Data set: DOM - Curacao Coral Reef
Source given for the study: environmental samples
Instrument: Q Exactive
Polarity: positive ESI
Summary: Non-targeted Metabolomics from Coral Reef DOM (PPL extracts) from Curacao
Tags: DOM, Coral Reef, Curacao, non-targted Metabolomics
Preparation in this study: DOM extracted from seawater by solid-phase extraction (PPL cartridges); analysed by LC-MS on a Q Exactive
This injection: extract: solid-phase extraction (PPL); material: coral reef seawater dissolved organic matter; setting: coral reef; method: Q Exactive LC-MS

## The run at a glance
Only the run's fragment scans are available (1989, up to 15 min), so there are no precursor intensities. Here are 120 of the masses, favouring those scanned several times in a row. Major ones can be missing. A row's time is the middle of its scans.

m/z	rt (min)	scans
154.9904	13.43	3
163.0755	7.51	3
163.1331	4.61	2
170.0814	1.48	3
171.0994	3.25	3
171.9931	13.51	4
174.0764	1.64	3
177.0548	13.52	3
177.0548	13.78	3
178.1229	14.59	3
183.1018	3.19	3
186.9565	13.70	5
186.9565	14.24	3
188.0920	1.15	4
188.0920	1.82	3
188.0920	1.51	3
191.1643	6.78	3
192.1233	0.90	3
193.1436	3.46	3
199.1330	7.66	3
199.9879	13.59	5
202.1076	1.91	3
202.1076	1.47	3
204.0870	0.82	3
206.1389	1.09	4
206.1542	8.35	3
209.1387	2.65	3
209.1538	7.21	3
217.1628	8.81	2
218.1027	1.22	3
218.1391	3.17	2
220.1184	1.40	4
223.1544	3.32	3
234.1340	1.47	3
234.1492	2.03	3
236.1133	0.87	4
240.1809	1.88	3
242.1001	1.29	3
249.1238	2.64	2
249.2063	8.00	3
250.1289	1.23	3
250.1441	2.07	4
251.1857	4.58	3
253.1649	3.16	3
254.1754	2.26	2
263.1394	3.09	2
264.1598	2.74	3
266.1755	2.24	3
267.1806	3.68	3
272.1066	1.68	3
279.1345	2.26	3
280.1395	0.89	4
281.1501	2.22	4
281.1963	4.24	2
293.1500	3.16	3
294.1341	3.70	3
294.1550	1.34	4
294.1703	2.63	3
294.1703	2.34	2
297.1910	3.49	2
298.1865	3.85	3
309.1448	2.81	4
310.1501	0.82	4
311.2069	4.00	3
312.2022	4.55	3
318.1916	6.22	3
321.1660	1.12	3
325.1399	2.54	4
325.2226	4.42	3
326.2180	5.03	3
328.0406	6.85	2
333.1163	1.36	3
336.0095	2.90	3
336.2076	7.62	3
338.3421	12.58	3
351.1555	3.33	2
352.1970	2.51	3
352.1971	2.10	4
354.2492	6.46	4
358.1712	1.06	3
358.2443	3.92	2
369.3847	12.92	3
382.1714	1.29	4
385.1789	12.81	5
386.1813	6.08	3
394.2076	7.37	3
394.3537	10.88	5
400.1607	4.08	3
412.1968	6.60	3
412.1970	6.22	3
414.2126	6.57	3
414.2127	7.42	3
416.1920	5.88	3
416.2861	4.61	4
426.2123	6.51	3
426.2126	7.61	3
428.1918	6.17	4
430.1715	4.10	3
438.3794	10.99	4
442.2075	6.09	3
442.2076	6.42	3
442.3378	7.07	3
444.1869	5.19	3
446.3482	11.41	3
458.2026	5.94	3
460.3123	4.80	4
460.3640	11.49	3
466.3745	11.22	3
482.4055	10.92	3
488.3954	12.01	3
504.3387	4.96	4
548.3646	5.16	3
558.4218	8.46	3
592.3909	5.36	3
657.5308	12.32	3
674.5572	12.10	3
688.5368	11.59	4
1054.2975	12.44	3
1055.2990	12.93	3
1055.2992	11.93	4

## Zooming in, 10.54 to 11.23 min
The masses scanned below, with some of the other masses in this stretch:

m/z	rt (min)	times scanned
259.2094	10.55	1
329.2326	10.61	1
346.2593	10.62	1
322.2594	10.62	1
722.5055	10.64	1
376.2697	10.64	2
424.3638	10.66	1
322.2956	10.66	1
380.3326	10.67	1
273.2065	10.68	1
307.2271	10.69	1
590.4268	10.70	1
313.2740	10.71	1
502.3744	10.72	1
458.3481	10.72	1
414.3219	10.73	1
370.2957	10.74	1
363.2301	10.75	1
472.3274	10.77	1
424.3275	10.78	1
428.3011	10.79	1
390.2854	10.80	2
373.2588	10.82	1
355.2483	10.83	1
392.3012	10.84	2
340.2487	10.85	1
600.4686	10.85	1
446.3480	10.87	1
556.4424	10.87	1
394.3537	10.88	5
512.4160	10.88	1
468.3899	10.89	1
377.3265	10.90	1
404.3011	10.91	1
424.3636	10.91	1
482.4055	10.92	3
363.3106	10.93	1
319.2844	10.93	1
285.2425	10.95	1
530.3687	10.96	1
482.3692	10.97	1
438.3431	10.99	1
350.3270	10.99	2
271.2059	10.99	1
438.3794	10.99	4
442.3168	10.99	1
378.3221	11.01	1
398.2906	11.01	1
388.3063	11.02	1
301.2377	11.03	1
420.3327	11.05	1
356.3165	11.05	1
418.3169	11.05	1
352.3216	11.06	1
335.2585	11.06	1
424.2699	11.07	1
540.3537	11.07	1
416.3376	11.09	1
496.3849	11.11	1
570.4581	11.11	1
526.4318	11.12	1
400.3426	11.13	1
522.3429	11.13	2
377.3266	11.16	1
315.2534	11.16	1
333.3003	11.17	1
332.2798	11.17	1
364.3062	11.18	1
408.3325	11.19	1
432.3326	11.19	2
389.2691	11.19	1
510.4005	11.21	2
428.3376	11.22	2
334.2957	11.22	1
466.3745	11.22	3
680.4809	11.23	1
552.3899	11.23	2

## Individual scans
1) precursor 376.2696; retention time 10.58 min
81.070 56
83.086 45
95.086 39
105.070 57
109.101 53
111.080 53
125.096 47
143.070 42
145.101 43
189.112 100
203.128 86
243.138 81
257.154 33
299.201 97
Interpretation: C19H38NO6+; most likely C19H34O6 as [M+NH4]+. No structure assigned. This scan alone may not settle the call. Estimated probability 0.82.
Peak assignments:
- 81.070 C6H9+
- 83.086 C6H11+
- 95.086 C7H11+
- 105.070 C8H9+
- 109.101 C8H13+
- 111.080 C7H11O+
- 125.096 C8H13O+
- 143.070 C7H11O3+
- 145.101 C11H13+
- 189.112 C9H17O4+
- 203.128 C10H19O4+

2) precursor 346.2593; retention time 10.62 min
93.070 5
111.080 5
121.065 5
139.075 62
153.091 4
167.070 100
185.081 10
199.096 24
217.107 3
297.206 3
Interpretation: C18H36NO5+; most likely C18H32O5 as [M+NH4]+. No structure assigned. Estimated probability 0.88.
Peak assignments:
- 93.070 C7H9+
- 111.080 C7H11O+
- 121.065 C8H9O+
- 139.075 C8H11O2+
- 167.070 C9H11O3+
- 185.081 C9H13O4+

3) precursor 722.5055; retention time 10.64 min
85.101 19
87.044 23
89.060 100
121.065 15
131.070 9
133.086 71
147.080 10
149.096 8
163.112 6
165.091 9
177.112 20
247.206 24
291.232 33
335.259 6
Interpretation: Tentatively CCCCCCCCCc1ccc(OCCOCCOCCOCCOCCOCCOCCOCCOCCOCCOCCO)cc1 or a related isomer (C37H68O12, [M+NH4]+). Estimated probability 0.52. Likely class: Phenol ethers.
Ranked candidates for C37H68O12 [M+NH4]+:
- CCCCCCCCCc1ccc(OCCOCCOCCOCCOCCOCCOCCOCCOCCOCCOCCO)cc1 37%
- CCCCCCC(C)(C)c1ccc(OCCOCCOCCOCCOCCOCCOCCOCCOCCOCCOCCO)cc1 11%
- CCC(C)CCC(CC)c1ccc(OCCOCCOCCOCCOCCOCCOCCOCCOCCOCCOCCO)cc1 6%
- none of these 46%
Peak assignments:
- 85.101 C6H13+
- 87.044 C4H7O2+
- 89.060 C4H9O2+
- 121.065 C8H9O+
- 131.070 C6H11O3+
- 133.086 C6H13O3+
- 147.080 C10H11O+
- 149.096 C10H13O+
- 163.112 C11H15O+
- 165.091 C10H13O2+
- 177.112 C8H17O4+
- 247.206 C17H27O+
- 291.232 C19H31O2+

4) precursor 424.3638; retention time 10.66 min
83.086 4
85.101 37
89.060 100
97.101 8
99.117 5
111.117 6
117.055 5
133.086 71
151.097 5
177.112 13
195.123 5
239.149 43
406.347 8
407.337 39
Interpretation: Likely Laureth-5, CCCCCCCCCCCCOCCOCCOCCOCCOCCO or a close isomer (C22H46O6, [M+NH4]+). Estimated probability 0.81.
Peak assignments:
- 83.086 C6H11+
- 85.101 C6H13+
- 97.101 C7H13+
- 99.117 C7H15+
- 111.117 C8H15+
- 117.055 C5H9O3+
- 151.097 C6H15O4+
- 195.123 C8H19O5+
- 239.149 C10H23O6+
- 407.337 C22H47O6+ (loss of NH3)

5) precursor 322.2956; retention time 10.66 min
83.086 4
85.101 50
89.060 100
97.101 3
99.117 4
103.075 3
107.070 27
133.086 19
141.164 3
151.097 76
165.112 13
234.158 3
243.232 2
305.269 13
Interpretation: Tentatively 2-[2-(2-undecoxyethoxy)ethoxy]ethanol, CCCCCCCCCCCOCCOCCOCCO or a related isomer (C17H36O4, [M+NH4]+). Estimated probability 0.68.
Peak assignments:
- 85.101 C6H13+
- 99.117 C7H15+
- 107.070 C4H11O3+
- 151.097 C6H15O4+
- 165.112 C7H17O4+
- 305.269 C17H37O4+ (loss of NH3)

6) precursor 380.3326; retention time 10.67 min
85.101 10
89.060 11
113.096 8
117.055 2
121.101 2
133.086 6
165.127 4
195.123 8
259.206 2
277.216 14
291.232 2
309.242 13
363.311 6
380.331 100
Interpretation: Small ions: 165.127 C11H17O+, 133.086 C6H13O3+, 121.101 C9H13+, 117.055 C5H9O3+, 113.096 C7H13O+, 89.060 C4H9O2+, 85.101 C6H13+. Commonly read as 133.086 (polyethylene glycol unit), 89.060 (polyethylene glycol unit), though other structures fit. No confident formula. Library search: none.

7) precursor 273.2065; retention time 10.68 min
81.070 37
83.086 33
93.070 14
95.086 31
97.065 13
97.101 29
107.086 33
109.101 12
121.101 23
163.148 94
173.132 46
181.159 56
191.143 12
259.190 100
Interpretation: C15H29O4+; most likely C15H28O4 as [M+H]+. No structure assigned. Estimated probability 0.99.
Ranked candidates for C15H28O4 [M+H]+:
- Dimethyl brassylate, COC(=O)CCCCCCCCCCCC(=O)OC 15%
- none of these 85%
Peak assignments:
- 81.070 C6H9+
- 83.086 C6H11+
- 93.070 C7H9+
- 95.086 C7H11+
- 97.065 C6H9O+
- 97.101 C7H13+
- 107.086 C8H11+
- 109.101 C8H13+
- 121.101 C9H13+
- 163.148 C12H19+
- 173.132 C13H17+
- 181.159 C12H21O+ (loss of C3H8O3)
- 191.143 C13H19O+
- 259.190 C14H27O4+ (loss of CH2)

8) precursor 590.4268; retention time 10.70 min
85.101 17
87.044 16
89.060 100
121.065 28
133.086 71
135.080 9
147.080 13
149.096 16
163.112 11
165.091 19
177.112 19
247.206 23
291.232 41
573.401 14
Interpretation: Tentatively CCCCCCCCCc1ccc(OCCOCCOCCOCCOCCOCCOCCOCCO)cc1 or a related isomer (C31H56O9, [M+NH4]+). Estimated probability 0.52.
Ranked candidates for C31H56O9 [M+NH4]+:
- CCCCCCCCCc1ccc(OCCOCCOCCOCCOCCOCCOCCOCCO)cc1 30%
- CCCCCCC(C)(C)c1ccc(OCCOCCOCCOCCOCCOCCOCCOCCO)cc1 20%
- none of these 50%
Peak assignments:
- 85.101 C6H13+
- 87.044 C4H7O2+
- 121.065 C8H9O+
- 135.080 C9H11O+
- 147.080 C10H11O+
- 149.096 C10H13O+
- 163.112 C11H15O+
- 165.091 C10H13O2+
- 247.206 C17H27O+
- 291.232 C19H31O2+
- 573.401 C31H57O9+ (loss of NH3)

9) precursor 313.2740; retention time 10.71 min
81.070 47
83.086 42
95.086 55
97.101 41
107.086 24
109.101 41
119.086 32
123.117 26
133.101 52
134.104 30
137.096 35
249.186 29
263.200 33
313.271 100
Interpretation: Candidate ion formulas, none certain: C19H37O3+ 0.56. If C19H37O3+: fragment formulas: 137.096 C9H13O+, 133.101 C10H13+, 123.117 C9H15+, 119.086 C9H11+, 109.101 C8H13+, 107.086 C8H11+, 97.101 C7H13+, 95.086 C7H11+, 83.086 C6H11+, 81.070 C6H9+. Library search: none.

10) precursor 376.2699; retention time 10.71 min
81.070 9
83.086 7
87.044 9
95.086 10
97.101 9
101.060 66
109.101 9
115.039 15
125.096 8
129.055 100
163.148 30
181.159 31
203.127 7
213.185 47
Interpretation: C19H38NO6+; most likely C19H34O6 as [M+NH4]+. No structure assigned. Estimated probability 0.99. Likely class: Fatty Acyls.
Peak assignments:
- 81.070 C6H9+
- 83.086 C6H11+
- 87.044 C4H7O2+
- 95.086 C7H11+
- 97.101 C7H13+
- 101.060 C5H9O2+
- 109.101 C8H13+
- 115.039 C5H7O3+
- 125.096 C8H13O+
- 129.055 C6H9O3+
- 163.148 C12H19+
- 181.159 C12H21O+
- 203.127 C10H19O4+
- 213.185 C13H25O2+

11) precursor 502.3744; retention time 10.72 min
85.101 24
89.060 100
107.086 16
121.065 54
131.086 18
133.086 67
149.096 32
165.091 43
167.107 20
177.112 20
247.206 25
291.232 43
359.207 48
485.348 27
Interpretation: C27H52NO7+; most likely C27H48O7 as [M+NH4]+. No structure assigned. Estimated probability 0.98.
Ranked candidates for C27H48O7 [M+NH4]+:
- CCCCCCC(C)(C)c1ccc(OCCOCCOCCOCCOCCOCCO)cc1 21%
- CCCCCCCCCc1ccc(OCCOCCOCCOCCOCCOCCO)cc1 14%
- none of these 65%
Peak assignments:
- 85.101 C6H13+
- 107.086 C8H11+
- 121.065 C8H9O+
- 131.086 C10H11+
- 149.096 C10H13O+
- 165.091 C10H13O2+
- 167.107 C10H15O2+
- 247.206 C17H27O+
- 359.207 C18H31O7+
- 485.348 C27H49O7+ (loss of NH3)

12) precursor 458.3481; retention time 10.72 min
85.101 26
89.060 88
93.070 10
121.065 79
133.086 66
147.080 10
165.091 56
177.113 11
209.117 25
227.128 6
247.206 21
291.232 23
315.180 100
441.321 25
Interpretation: C25H48NO6+; most likely C25H44O6 as [M+NH4]+. No structure assigned. Estimated probability 1.00. Likely class: Benzene and substituted derivatives.
Ranked candidates for C25H44O6 [M+NH4]+:
- CCCCCCC(C)(C)c1ccc(OCCOCCOCCOCCOCCO)cc1 28%
- CCCCCCCCCc1ccc(OCCOCCOCCOCCOCCO)cc1 14%
- none of these 58%
Peak assignments:
- 85.101 C6H13+
- 93.070 C7H9+
- 121.065 C8H9O+
- 147.080 C10H11O+
- 165.091 C10H13O2+
- 209.117 C12H17O3+
- 227.128 C12H19O4+
- 247.206 C17H27O+
- 315.180 C16H27O6+
- 441.321 C25H45O6+ (loss of NH3)

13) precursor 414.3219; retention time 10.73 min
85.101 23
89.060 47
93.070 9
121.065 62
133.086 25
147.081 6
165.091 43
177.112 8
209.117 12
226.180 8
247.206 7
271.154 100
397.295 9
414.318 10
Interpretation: C23H44NO5+; most likely C23H40O5 as [M+NH4]+. No structure assigned. Estimated probability 0.99.
Peak assignments:
- 85.101 C6H13+
- 93.070 C7H9+
- 121.065 C8H9O+
- 147.081 C10H11O+
- 165.091 C10H13O2+
- 209.117 C12H17O3+
- 226.180 C13H24NO2+
- 271.154 C14H23O5+
- 397.295 C23H41O5+ (loss of NH3)
- 414.318 C23H44NO5+ precursor

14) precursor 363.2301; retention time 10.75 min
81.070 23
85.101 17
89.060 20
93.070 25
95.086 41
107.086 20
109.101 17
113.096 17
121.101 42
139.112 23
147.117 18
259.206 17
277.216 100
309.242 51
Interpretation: Small ions: 147.117 C11H15+, 139.112 C9H15O+, 121.101 C9H13+, 113.096 C7H13O+, 109.101 C8H13+, 107.086 C8H11+, 95.086 C7H11+, 93.070 C7H9+, 89.060 C4H9O2+, 85.101 C6H13+, 81.070 C6H9+. Commonly read as 89.060 (polyethylene glycol unit), though other structures fit. No confident formula. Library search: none.

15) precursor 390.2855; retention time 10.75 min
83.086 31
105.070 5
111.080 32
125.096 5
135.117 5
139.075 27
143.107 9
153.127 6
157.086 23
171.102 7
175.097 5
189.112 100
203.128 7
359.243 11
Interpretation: Ion formula C20H40NO6+; adduct and structure open. Estimated probability 0.99.
Peak assignments:
- 83.086 C6H11+
- 105.070 C8H9+
- 111.080 C7H11O+
- 125.096 C8H13O+
- 135.117 C10H15+
- 139.075 C8H11O2+
- 143.107 C8H15O2+
- 153.127 C10H17O+
- 157.086 C8H13O3+
- 171.102 C9H15O3+
- 175.097 C8H15O4+
- 189.112 C9H17O4+
- 203.128 C10H19O4+
- 359.243 C19H35O6+ (loss of CH5N)

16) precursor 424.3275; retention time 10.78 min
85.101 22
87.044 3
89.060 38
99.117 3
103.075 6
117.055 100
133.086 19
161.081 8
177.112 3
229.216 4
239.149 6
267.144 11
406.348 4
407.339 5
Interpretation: Likely CCCCCCCCCCOCCOCCOCCOCCOCC(=O)OC or a close isomer (C21H42O7, [M+NH4]+). Estimated probability 0.73. Likely class: Carboxylic acids and derivatives.
Peak assignments:
- 85.101 C6H13+
- 89.060 C4H9O2+
- 103.075 C5H11O2+
- 117.055 C5H9O3+
- 133.086 C6H13O3+
- 161.081 C7H13O4+
- 239.149 C10H23O6+
- 267.144 C11H23O7+

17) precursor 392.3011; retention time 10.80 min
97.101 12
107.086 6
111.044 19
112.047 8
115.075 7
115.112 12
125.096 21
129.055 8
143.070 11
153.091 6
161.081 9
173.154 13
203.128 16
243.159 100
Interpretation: C20H42NO6+; most likely C20H38O6 as [M+NH4]+. No structure assigned. Estimated probability 0.96.
Peak assignments:
- 97.101 C7H13+
- 107.086 C8H11+
- 111.044 C6H7O2+
- 115.075 C6H11O2+
- 115.112 C7H15O+
- 125.096 C8H13O+
- 129.055 C6H9O3+
- 143.070 C7H11O3+
- 153.091 C9H13O2+
- 161.081 C7H13O4+
- 173.154 C10H21O2+
- 203.128 C10H19O4+

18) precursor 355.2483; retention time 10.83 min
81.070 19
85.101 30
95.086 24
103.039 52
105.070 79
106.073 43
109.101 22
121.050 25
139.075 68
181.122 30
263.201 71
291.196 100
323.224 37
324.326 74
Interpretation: Tentative composition C20H35O5+. Estimated probability 0.81.
Peak assignments:
- 81.070 C6H9+
- 85.101 C6H13+
- 95.086 C7H11+
- 103.039 C4H7O3+
- 105.070 C8H9+
- 109.101 C8H13+
- 121.050 C4H9O4+
- 139.075 C8H11O2+
- 181.122 C11H17O2+
- 263.201 C17H27O2+ (loss of C3H8O3)
- 291.196 C18H27O3+

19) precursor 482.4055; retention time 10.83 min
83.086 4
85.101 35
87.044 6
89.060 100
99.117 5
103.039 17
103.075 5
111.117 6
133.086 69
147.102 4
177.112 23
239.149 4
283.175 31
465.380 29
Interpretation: C25H56NO7+; most likely C25H52O7 as [M+NH4]+. No structure assigned. Estimated probability 0.98. Likely class: Organooxygen compounds.
Peak assignments:
- 85.101 C6H13+
- 87.044 C4H7O2+
- 99.117 C7H15+
- 103.039 C4H7O3+
- 103.075 C5H11O2+
- 111.117 C8H15+
- 239.149 C10H23O6+
- 283.175 C12H27O7+
- 465.380 C25H53O7+ (loss of NH3)

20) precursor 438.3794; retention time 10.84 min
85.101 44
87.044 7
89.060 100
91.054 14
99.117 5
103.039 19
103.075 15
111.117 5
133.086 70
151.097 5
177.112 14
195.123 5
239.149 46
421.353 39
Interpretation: C23H52NO6+; most likely C23H48O6 as [M+NH4]+. No structure assigned. Estimated probability 0.97.
Peak assignments:
- 85.101 C6H13+
- 87.044 C4H7O2+
- 91.054 C7H7+
- 99.117 C7H15+
- 103.039 C4H7O3+
- 103.075 C5H11O2+
- 111.117 C8H15+
- 151.097 C6H15O4+
- 195.123 C8H19O5+
- 239.149 C10H23O6+
- 421.353 C23H49O6+ (loss of NH3)

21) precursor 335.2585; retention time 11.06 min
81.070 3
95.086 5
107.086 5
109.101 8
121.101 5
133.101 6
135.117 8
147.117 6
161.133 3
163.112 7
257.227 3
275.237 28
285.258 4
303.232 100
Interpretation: C21H35O3+; most likely C21H34O3 as [M+H]+. No structure assigned. Estimated probability 0.90.
Peak assignments:
- 95.086 C7H11+
- 107.086 C8H11+
- 109.101 C8H13+
- 121.101 C9H13+
- 133.101 C10H13+
- 135.117 C10H15+
- 147.117 C11H15+
- 163.112 C11H15O+
- 275.237 C19H31O+ (loss of C2H4O2)
- 303.232 C20H31O2+ (loss of CH4O)

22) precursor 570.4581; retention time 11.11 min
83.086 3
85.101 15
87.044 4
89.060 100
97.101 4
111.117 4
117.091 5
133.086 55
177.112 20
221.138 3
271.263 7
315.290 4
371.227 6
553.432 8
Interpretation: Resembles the [M+NH4]+ spectrum of Polidocanol (CCCCCCCCCCCCOCCOCCOCCOCCOCCOCCOCCOCCOCCO, m/z 600.4681); the precursor differs by -CH2O. So [M+NH4]+ of C29H60O9. The scaffold is a hypothesis.
Peak assignments:
- 83.086 C6H11+
- 85.101 C6H13+
- 87.044 C4H7O2+
- 89.060 C4H9O2+
- 97.101 C7H13+
- 111.117 C8H15+
- 117.091 C6H13O2+
- 133.086 C6H13O3+
- 177.112 C8H17O4+
- 221.138 C10H21O5+
- 271.263 C17H35O2+
- 371.227 C16H35O9+
- 553.432 C29H61O9+ (loss of NH3)

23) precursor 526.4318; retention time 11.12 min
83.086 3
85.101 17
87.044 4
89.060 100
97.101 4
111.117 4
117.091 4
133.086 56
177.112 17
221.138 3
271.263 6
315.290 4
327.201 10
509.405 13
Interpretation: C27H60NO8+; most likely C27H56O8 as [M+NH4]+. No structure assigned. Estimated probability 0.96. Likely class: Organooxygen compounds.
Ranked candidates for C27H56O8 [M+NH4]+:
- CCCCCCCCCCCCCOCCOCCOCCOCCOCCOCCOCCO 19%
- CCCCCCCCCCCC(C)OCCOCCOCCOCCOCCOCCOCCO (in silico) 10%
- none of these 71%
Peak assignments:
- 85.101 C6H13+
- 97.101 C7H13+
- 111.117 C8H15+
- 117.091 C6H13O2+
- 271.263 C17H35O2+
- 327.201 C14H31O8+
- 509.405 C27H57O8+ (loss of NH3)

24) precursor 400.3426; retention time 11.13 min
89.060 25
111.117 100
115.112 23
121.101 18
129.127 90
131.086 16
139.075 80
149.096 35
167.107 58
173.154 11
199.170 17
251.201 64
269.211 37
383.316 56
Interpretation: Ion formula C23H46NO4+; adduct and structure open. Estimated probability 0.99.
Peak assignments:
- 111.117 C8H15+
- 115.112 C7H15O+
- 121.101 C9H13+
- 129.127 C8H17O+
- 131.086 C10H11+
- 139.075 C8H11O2+
- 149.096 C10H13O+
- 167.107 C10H15O2+
- 173.154 C10H21O2+
- 199.170 C12H23O2+
- 269.211 C16H29O3+
- 383.316 C23H43O4+ (loss of NH3)

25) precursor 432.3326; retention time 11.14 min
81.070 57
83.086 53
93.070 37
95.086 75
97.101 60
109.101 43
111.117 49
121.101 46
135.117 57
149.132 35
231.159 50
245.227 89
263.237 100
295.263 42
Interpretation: Ion formula C23H46NO6+; adduct and structure open. Estimated probability 1.00.
Peak assignments:
- 81.070 C6H9+
- 83.086 C6H11+
- 93.070 C7H9+
- 95.086 C7H11+
- 97.101 C7H13+
- 109.101 C8H13+
- 111.117 C8H15+
- 121.101 C9H13+
- 135.117 C10H15+
- 149.132 C11H17+
- 231.159 C12H23O4+
- 295.263 C19H35O2+

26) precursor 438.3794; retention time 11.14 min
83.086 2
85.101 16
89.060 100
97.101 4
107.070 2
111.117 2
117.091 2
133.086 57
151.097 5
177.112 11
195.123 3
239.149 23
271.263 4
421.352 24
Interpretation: C23H52NO6+; most likely C23H48O6 as [M+NH4]+. No structure assigned. Estimated probability 0.99.
Peak assignments:
- 85.101 C6H13+
- 151.097 C6H15O4+
- 239.149 C10H23O6+
- 421.352 C23H49O6+ (loss of NH3)

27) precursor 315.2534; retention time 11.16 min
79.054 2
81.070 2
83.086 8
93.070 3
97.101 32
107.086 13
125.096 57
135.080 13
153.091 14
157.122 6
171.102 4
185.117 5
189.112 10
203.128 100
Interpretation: C18H35O4+; most likely C18H34O4 as [M+H]+. No structure assigned. Estimated probability 0.99.
Peak assignments:
- 83.086 C6H11+
- 97.101 C7H13+
- 107.086 C8H11+
- 125.096 C8H13O+
- 135.080 C9H11O+
- 153.091 C9H13O2+
- 157.122 C9H17O2+
- 171.102 C9H15O3+
- 185.117 C10H17O3+
- 189.112 C9H17O4+
- 203.128 C10H19O4+

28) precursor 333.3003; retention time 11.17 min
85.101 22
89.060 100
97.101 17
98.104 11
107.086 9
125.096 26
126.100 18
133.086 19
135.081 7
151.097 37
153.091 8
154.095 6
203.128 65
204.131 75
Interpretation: C19H41O4+; most likely C19H40O4 as [M+H]+. No structure assigned. Estimated probability 0.81. Likely class: Organooxygen compounds.
Ranked candidates for C19H40O4 [M+H]+:
- 2-[2-(2-tridecoxyethoxy)ethoxy]ethanol, CCCCCCCCCCCCCOCCOCCOCCO 45%
- none of these 55%
Peak assignments:
- 85.101 C6H13+
- 97.101 C7H13+
- 107.086 C8H11+
- 125.096 C8H13O+
- 151.097 C6H15O4+

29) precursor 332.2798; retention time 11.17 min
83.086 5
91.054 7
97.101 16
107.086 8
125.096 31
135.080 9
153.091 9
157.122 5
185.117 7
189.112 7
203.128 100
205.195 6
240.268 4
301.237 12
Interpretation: Elutes with scan 27, and together they fit one molecule, C18H34O4, as [M+H]+ there and [M+NH4]+ here. That would make the ion C18H38NO4+.
Peak assignments:
- 83.086 C6H11+
- 91.054 C7H7+
- 97.101 C7H13+
- 107.086 C8H11+
- 125.096 C8H13O+
- 135.080 C9H11O+
- 153.091 C9H13O2+
- 157.122 C9H17O2+
- 189.112 C9H17O4+
- 203.128 C10H19O4+
- 205.195 C15H25+
- 240.268 C16H34N+ (loss of C2H4O4)
- 301.237 C17H33O4+ (loss of CH5N)

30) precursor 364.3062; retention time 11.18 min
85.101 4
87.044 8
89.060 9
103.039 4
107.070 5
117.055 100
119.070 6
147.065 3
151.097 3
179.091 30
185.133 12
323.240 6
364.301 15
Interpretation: Tentatively methyl 2-[2-(2-dodecoxyethoxy)ethoxy]acetate, CCCCCCCCCCCCOCCOCCOCC(=O)OC or a related isomer (C19H38O5, [M+NH4]+). Estimated probability 0.55.
Peak assignments:
- 85.101 C6H13+
- 87.044 C4H7O2+
- 107.070 C4H11O3+
- 117.055 C5H9O3+
- 119.070 C5H11O3+
- 179.091 C7H15O5+
- 185.133 C14H17+

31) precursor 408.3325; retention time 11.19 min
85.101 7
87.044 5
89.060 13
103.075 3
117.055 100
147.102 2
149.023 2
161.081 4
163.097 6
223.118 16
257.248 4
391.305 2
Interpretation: Likely methyl 2-[2-[2-(2-dodecoxyethoxy)ethoxy]ethoxy]acetate, CCCCCCCCCCCCOCCOCCOCCOCC(=O)OC or a close isomer (C21H42O6, [M+NH4]+). Estimated probability 0.73. Likely class: Carboxylic acids and derivatives.
Peak assignments:
- 85.101 C6H13+
- 87.044 C4H7O2+
- 117.055 C5H9O3+
- 163.097 C7H15O4+
- 223.118 C9H19O6+

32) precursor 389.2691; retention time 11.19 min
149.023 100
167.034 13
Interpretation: Ion formula C24H37O4+; adduct and structure open. Estimated probability 0.99.
Ranked candidates for C24H36O4 [M+H]+:
- 2-O-(2-cyclohexylethyl) 1-O-octyl benzene-1,2-dicarboxylate, CCCCCCCCOC(=O)c1ccccc1C(=O)OCCC1CCCCC1 12%
- 2-O-(2-ethylcyclohexyl) 1-O-octyl benzene-1,2-dicarboxylate, CCCCCCCCOC(=O)c1ccccc1C(=O)OC1CCCCC1CC 6%
- CCCCC(CC)COC(=O)c1ccccc1C(=O)OCCC1CCCCC1 6%
- none of these 76%
Peak assignments:
- 149.023 C8H5O3+
- 167.034 C8H7O4+

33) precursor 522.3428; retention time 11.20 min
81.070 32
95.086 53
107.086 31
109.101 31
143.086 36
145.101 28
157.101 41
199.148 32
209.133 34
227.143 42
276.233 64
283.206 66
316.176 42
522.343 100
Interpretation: Ion formula C29H48NO7+; adduct and structure open. Estimated probability 0.99.
Peak assignments:
- 81.070 C6H9+
- 95.086 C7H11+
- 107.086 C8H11+
- 109.101 C8H13+
- 143.086 C11H11+
- 145.101 C11H13+
- 157.101 C12H13+
- 199.148 C15H19+
- 209.133 C16H17+
- 227.143 C16H19O+
- 276.233 C18H30NO+
- 283.206 C20H27O+
- 316.176 C15H26NO6+
- 522.343 C29H48NO7+ precursor

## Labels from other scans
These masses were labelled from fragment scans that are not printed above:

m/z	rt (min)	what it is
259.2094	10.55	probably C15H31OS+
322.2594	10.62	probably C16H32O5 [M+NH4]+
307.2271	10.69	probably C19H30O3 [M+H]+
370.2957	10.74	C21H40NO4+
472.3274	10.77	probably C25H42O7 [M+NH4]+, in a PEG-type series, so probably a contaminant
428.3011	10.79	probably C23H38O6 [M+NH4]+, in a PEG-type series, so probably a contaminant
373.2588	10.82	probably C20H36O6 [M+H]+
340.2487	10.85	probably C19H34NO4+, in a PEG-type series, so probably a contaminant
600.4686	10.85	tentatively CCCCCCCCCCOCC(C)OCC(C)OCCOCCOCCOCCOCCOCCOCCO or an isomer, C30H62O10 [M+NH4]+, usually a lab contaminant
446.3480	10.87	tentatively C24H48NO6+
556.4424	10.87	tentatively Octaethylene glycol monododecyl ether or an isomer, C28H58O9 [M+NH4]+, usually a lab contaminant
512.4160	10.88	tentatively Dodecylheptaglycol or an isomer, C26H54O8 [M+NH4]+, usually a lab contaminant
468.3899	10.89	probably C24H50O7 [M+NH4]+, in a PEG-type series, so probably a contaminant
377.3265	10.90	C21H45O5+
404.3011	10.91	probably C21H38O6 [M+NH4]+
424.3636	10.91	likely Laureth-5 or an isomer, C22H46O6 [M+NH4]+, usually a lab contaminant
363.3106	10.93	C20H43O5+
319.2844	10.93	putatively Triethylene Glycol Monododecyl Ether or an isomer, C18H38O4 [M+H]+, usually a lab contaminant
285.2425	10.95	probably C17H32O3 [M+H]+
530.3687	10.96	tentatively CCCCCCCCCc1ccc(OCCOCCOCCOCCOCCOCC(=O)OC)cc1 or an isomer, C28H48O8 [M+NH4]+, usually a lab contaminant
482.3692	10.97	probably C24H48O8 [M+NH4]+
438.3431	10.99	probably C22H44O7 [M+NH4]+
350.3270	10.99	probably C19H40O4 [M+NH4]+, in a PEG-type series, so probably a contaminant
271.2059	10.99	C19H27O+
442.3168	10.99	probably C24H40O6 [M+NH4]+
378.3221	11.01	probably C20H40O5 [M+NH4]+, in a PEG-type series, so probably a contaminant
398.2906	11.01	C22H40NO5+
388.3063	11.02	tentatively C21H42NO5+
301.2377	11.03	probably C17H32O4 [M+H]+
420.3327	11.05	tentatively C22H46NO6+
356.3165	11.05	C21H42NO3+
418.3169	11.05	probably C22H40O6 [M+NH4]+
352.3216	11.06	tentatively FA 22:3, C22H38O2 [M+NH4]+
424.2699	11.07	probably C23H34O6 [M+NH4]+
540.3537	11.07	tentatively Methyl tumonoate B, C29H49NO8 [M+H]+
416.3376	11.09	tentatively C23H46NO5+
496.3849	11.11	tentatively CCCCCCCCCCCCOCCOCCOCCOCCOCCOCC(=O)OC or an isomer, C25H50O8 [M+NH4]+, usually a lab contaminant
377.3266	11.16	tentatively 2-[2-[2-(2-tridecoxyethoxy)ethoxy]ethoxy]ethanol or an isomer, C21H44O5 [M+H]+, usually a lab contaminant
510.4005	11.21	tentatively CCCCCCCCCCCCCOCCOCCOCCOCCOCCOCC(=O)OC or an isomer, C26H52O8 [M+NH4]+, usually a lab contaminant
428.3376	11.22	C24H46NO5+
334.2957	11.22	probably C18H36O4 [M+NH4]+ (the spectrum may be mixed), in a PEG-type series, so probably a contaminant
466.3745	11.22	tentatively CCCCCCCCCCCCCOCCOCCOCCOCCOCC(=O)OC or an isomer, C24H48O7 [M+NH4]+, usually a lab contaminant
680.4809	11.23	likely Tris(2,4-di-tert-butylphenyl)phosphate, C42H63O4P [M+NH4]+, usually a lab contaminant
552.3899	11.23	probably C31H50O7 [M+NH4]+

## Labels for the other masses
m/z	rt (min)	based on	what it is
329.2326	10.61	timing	probably [M+H]+ of the molecule that gives 346.2593 (C18H32O5)
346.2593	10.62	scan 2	probably C18H32O5 [M+NH4]+
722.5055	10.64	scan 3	tentatively CCCCCCCCCc1ccc(OCCOCCOCCOCCOCCOCCOCCOCCOCCOCCOCCO)cc1 or an isomer, C37H68O12 [M+NH4]+, usually a lab contaminant
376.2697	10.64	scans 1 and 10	probably C19H34O6 [M+NH4]+
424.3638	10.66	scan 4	likely Laureth-5 or an isomer, C22H46O6 [M+NH4]+, usually a lab contaminant
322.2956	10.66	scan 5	tentatively 2-[2-(2-undecoxyethoxy)ethoxy]ethanol or an isomer, C17H36O4 [M+NH4]+, usually a lab contaminant
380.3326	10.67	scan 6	unassigned
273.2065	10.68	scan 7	probably C15H28O4 [M+H]+
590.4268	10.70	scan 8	tentatively CCCCCCCCCc1ccc(OCCOCCOCCOCCOCCOCCOCCOCCO)cc1 or an isomer, C31H56O9 [M+NH4]+, usually a lab contaminant
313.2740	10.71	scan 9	unassigned
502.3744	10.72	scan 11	probably C27H48O7 [M+NH4]+
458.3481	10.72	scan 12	probably C25H44O6 [M+NH4]+
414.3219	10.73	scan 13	probably C23H40O5 [M+NH4]+
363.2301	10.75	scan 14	unassigned
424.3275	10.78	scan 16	likely CCCCCCCCCCOCCOCCOCCOCCOCC(=O)OC or an isomer, C21H42O7 [M+NH4]+, usually a lab contaminant
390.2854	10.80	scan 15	C20H40NO6+
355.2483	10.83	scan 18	tentatively C20H35O5+
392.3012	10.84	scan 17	probably C20H38O6 [M+NH4]+
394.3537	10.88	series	probably an ethoxylated polymer, in a series 44.026 Da apart in neutral mass
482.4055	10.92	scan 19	probably C25H52O7 [M+NH4]+, in a PEG-type series, so probably a contaminant
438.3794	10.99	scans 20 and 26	probably C23H48O6 [M+NH4]+, in a PEG-type series, so probably a contaminant
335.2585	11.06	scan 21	probably C21H34O3 [M+H]+
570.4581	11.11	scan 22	probably C29H60O9 [M+NH4]+, in a PEG-type series, so probably a contaminant
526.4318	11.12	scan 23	probably C27H56O8 [M+NH4]+, in a PEG-type series, so probably a contaminant
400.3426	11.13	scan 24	C23H46NO4+
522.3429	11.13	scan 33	C29H48NO7+
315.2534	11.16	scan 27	probably C18H34O4 [M+H]+
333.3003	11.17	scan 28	probably C19H40O4 [M+H]+
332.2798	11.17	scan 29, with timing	probably [M+NH4]+ of the molecule that gives 315.2534 (C18H34O4)
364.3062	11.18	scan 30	tentatively methyl 2-[2-(2-dodecoxyethoxy)ethoxy]acetate or an isomer, C19H38O5 [M+NH4]+, usually a lab contaminant
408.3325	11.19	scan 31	likely methyl 2-[2-[2-(2-dodecoxyethoxy)ethoxy]ethoxy]acetate or an isomer, C21H42O6 [M+NH4]+, usually a lab contaminant
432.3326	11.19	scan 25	C23H46NO6+
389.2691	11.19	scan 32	C24H37O4+

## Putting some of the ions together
- At 10.62 min, 2 masses probably come from one molecule, C18H32O5: 346.2593 [M+NH4]+ and 329.2326 [M+H]+.
- At 11.16 min, 2 masses probably come from one molecule, C18H34O4: 315.2534 [M+H]+ and 332.2798 [M+NH4]+.